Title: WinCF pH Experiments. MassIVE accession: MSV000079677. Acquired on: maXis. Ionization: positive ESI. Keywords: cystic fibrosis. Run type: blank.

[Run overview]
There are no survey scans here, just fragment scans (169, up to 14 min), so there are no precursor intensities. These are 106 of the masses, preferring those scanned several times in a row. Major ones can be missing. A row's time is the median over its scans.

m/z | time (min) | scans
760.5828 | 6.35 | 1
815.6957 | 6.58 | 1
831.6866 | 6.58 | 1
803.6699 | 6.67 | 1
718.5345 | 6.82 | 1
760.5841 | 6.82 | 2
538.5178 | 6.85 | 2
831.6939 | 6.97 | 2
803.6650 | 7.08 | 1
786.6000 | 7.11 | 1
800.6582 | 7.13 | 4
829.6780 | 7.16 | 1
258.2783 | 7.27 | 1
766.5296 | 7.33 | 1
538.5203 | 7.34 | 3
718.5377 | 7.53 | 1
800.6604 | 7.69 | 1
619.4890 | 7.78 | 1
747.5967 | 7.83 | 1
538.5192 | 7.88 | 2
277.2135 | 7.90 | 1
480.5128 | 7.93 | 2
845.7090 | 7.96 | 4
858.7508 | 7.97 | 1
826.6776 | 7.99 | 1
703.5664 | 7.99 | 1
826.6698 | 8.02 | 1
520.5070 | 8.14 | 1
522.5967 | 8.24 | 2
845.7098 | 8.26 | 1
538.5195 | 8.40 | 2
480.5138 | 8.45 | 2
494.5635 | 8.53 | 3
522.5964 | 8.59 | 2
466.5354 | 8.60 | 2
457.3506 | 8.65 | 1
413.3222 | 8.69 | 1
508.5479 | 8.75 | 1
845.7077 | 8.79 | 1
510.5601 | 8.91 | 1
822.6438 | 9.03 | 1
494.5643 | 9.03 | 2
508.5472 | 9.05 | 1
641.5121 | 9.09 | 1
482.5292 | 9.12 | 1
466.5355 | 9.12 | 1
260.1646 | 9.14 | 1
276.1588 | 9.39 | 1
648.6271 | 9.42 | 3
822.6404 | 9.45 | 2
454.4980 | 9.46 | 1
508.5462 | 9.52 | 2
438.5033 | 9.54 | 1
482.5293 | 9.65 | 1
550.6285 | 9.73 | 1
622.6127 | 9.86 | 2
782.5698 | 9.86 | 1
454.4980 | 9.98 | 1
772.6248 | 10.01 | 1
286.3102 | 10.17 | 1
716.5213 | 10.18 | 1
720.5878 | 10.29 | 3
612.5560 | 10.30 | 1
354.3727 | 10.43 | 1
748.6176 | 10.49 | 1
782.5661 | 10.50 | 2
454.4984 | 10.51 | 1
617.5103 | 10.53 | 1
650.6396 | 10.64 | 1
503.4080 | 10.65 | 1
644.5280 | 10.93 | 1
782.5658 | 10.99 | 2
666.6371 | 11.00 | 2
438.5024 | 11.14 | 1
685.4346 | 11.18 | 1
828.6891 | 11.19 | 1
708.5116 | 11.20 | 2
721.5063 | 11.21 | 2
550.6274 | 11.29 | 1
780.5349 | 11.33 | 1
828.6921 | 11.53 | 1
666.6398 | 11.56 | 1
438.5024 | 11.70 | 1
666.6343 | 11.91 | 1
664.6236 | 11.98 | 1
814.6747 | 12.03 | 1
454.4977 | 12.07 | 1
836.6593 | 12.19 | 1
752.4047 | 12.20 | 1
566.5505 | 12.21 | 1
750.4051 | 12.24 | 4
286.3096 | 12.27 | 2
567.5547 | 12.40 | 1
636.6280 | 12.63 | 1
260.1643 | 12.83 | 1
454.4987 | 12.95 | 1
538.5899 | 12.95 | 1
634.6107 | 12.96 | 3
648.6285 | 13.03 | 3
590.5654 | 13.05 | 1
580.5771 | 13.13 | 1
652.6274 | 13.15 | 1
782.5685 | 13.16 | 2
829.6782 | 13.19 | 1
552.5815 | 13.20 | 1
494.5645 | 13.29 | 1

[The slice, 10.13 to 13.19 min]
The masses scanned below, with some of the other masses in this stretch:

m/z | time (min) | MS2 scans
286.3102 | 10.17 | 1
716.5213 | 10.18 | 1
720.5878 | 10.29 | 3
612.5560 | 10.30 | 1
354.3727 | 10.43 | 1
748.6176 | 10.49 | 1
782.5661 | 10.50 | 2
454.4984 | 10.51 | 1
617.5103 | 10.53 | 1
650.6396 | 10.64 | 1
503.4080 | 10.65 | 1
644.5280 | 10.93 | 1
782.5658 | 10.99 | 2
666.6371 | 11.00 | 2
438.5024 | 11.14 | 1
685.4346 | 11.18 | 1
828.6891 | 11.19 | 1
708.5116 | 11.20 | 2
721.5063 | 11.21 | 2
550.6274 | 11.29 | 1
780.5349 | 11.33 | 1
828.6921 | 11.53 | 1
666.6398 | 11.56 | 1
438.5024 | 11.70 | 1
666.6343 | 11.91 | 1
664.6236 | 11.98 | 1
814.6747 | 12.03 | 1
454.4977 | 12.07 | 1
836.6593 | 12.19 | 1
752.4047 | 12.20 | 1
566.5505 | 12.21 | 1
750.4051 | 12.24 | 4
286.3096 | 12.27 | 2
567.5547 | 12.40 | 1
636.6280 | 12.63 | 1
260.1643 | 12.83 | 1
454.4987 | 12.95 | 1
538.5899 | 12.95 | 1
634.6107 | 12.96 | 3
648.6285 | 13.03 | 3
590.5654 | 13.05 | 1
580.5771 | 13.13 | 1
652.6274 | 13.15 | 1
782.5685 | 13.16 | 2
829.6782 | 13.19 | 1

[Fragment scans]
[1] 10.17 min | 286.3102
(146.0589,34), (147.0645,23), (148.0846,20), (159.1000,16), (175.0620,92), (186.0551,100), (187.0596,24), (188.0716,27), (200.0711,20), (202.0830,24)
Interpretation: Tentative composition C18H40NO+. Some main peaks are unassigned, so the spectrum may be mixed.

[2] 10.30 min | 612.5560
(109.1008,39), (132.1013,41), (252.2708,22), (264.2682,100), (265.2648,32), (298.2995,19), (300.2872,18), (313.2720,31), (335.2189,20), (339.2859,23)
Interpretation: Composition C37H74NO5+; not identified further.

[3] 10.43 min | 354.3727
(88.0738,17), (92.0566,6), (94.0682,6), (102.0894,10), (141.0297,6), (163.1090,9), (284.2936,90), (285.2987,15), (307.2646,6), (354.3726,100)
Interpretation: C23H48NO+; most likely C23H47NO as [M+H]+. No structure assigned. Likely class: Fatty Acyls.
Chance of each structure for C23H47NO [M+H]+: N-(3-methylbutyl)octadecanamide, CCCCCCCCCCCCCCCCCC(=O)NCCC(C)C, p=0.07 | amylamine-C18:0, CCCCCCCCCCCCCCCCCC(=O)NCCCCC, p=0.06 | none of these, p=0.87
Annotated peaks: 284.2936 C18H38NO+ loss of C5H10 | 354.3726 precursor

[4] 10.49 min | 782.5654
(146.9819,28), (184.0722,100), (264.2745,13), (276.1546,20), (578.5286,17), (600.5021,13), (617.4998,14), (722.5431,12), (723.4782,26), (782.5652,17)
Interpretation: Tentative composition C42H82NNaO8P+.
Annotated peaks: 146.9819 C2H5NaO4P+ | 722.5431 C40H78NNaO6P+ loss of C2H4O2 | 782.5652 precursor

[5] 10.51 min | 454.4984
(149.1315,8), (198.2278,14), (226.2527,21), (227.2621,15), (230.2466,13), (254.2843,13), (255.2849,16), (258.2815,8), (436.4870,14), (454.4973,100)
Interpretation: Tentative composition C30H64NO+.

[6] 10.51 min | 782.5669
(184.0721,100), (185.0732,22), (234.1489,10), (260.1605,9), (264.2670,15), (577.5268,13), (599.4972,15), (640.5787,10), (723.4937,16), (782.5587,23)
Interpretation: Tentative composition C42H82NNaO8P+. Likely class: Glycerophospholipids.
Annotated peaks: 234.1489 C14H20NO2+ | 260.1605 C14H23NNaO2+ | 723.4937 C39H73NaO8P+ loss of C3H9N

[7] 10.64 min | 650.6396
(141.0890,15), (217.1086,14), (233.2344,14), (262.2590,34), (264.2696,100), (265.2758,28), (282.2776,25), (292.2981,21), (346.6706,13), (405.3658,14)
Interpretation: Composition C42H84NO3+; not identified further. A better scan would help confirm this. Some main peaks are unassigned, so the spectrum may be mixed.

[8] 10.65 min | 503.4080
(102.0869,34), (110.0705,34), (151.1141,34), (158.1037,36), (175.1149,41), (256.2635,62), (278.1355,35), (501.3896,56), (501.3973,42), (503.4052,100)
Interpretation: Tentative composition C32H55O4+. A better scan would help confirm this. Some main peaks are unassigned, so the spectrum may be mixed.

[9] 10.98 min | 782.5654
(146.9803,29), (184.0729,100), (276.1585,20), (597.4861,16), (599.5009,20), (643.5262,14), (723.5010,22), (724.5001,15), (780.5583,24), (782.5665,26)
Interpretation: Tentative composition C42H82NNaO8P+.

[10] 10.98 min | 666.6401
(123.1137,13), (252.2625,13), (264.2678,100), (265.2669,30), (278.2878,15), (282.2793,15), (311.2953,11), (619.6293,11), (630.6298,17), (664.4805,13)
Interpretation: Probably Cer 42:1;O3, C42H83NO4, as [M+H]+.

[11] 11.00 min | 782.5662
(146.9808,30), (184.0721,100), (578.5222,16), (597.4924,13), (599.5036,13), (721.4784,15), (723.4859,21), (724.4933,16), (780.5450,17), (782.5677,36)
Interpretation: Tentative composition C42H82NNaO8P+. Likely class: Glycerophospholipids.
Annotated peaks: 146.9808 C2H5NaO4P+ | 782.5677 precursor

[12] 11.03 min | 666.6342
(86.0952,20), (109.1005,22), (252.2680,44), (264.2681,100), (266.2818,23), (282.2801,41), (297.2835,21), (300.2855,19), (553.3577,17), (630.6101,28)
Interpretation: Neutral losses: 2 H2O to 630.6101. Low-mass fragments fit 109.1005 C8H13+.

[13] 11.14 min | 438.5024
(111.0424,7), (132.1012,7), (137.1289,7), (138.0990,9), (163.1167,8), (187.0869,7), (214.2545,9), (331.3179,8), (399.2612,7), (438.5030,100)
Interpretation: Tentative composition C30H64N+. A better scan would help confirm this.

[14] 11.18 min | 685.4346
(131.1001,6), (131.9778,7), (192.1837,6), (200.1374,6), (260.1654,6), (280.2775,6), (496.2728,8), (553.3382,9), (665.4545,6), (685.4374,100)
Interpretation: Composition C42H63NaO4P+; not identified further. Another ion of the same compound would help confirm this.

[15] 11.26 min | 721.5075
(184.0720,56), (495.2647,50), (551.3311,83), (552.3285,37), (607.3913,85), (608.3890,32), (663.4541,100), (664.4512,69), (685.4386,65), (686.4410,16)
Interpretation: Tentative composition C44H70N2O4P+. Another ion of the same compound would help confirm this.
Annotated peaks: 495.2647 C30H40O4P+ | 551.3311 C34H48O4P+ | 607.3913 C38H56O4P+ | 608.3890 C37H55NO4P+ | 663.4541 C42H64O4P+ loss of C2H6N2

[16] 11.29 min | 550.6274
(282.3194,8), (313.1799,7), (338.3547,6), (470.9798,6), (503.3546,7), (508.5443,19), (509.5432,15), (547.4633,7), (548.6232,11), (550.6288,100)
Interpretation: Tentative composition C38H80N+. A better scan would help confirm this.

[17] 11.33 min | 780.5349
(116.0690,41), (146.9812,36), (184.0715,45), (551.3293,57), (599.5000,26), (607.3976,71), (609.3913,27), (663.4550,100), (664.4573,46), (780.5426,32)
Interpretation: Unassigned.

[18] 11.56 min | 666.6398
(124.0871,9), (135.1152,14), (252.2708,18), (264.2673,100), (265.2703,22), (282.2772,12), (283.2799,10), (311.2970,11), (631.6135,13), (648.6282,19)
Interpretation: Probably Cer 42:1;O3, C42H83NO4, as [M+H]+.
Annotated peaks: 282.2772 C18H36NO+ | 648.6282 C42H82NO3+ loss of H2O

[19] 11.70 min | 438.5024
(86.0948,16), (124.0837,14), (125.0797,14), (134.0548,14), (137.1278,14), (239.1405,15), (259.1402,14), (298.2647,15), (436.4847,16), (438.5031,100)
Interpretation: Tentative composition C30H64N+. Some main peaks are unassigned, so the spectrum may be mixed.

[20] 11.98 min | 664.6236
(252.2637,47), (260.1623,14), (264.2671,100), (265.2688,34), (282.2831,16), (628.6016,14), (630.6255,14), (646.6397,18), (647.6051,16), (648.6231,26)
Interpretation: Probably Cer 42:2;O3, C42H81NO4, as [M+H]+. Some main peaks are unassigned, so the spectrum may be mixed.

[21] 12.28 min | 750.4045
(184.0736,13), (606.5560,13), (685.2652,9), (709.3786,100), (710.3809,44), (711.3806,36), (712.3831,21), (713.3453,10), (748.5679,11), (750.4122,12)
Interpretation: Formula candidates: C32H65NO16P+, score 0.09.

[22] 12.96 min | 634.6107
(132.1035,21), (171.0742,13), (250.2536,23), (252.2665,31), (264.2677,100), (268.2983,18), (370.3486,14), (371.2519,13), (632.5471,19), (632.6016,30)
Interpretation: Tentative composition C41H80NO3+.

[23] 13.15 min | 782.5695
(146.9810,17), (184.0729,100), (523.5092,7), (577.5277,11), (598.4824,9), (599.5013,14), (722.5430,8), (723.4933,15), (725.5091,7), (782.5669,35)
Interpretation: Probably PC 36:4, C44H80NO8P, as [M+H]+.
Annotated peaks: 523.5092 C34H67O3+ | 577.5277 C34H74O4P+ | 599.5013 C39H67O4+ | 722.5430 C42H77NO6P+ loss of C2H4O2 | 723.4933 C41H72O8P+ loss of C3H9N | 725.5091 C41H74O8P+ loss of C3H7N | 782.5669 precursor

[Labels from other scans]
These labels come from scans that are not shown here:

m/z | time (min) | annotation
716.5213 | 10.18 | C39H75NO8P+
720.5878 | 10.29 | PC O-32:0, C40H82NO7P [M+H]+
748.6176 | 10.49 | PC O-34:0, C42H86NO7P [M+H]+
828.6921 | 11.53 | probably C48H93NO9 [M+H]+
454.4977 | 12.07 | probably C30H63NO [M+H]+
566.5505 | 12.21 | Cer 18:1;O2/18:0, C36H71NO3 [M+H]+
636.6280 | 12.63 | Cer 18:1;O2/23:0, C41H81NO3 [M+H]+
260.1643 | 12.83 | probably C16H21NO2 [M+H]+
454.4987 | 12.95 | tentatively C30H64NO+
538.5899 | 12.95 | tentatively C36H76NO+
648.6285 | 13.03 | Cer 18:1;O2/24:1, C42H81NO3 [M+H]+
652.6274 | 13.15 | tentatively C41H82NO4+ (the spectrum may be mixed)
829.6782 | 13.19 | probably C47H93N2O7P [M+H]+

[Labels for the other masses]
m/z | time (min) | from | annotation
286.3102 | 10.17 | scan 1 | tentatively C18H40NO+ (the spectrum may be mixed)
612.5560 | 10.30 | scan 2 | probably C37H74NO5+
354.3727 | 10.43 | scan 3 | probably C23H47NO [M+H]+
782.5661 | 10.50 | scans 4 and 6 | tentatively C42H82NNaO8P+
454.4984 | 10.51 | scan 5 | tentatively C30H64NO+
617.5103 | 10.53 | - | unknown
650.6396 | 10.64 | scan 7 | probably C42H84NO3+ (the spectrum may be mixed)
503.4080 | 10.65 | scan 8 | tentatively C32H55O4+ (the spectrum may be mixed)
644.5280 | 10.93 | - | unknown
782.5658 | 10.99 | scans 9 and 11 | tentatively C42H82NNaO8P+
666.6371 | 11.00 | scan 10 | likely Cer 42:1;O3, C42H83NO4 [M+H]+
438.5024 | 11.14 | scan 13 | tentatively C30H64N+
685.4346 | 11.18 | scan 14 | probably C42H63NaO4P+
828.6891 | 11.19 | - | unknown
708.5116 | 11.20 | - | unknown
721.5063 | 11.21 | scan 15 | tentatively C44H70N2O4P+
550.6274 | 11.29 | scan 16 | tentatively C38H80N+
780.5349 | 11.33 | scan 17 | unknown
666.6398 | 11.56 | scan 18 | likely Cer 42:1;O3, C42H83NO4 [M+H]+
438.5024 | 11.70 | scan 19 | tentatively C30H64N+ (the spectrum may be mixed)
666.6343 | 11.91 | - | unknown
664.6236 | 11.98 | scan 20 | likely Cer 42:2;O3, C42H81NO4 [M+H]+ (the spectrum may be mixed)
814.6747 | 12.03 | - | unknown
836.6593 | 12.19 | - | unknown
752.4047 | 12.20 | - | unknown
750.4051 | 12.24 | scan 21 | unknown
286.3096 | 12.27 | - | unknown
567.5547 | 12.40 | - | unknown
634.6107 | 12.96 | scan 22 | tentatively C41H80NO3+
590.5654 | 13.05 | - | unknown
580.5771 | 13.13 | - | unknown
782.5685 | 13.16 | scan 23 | likely PC 36:4, C44H80NO8P [M+H]+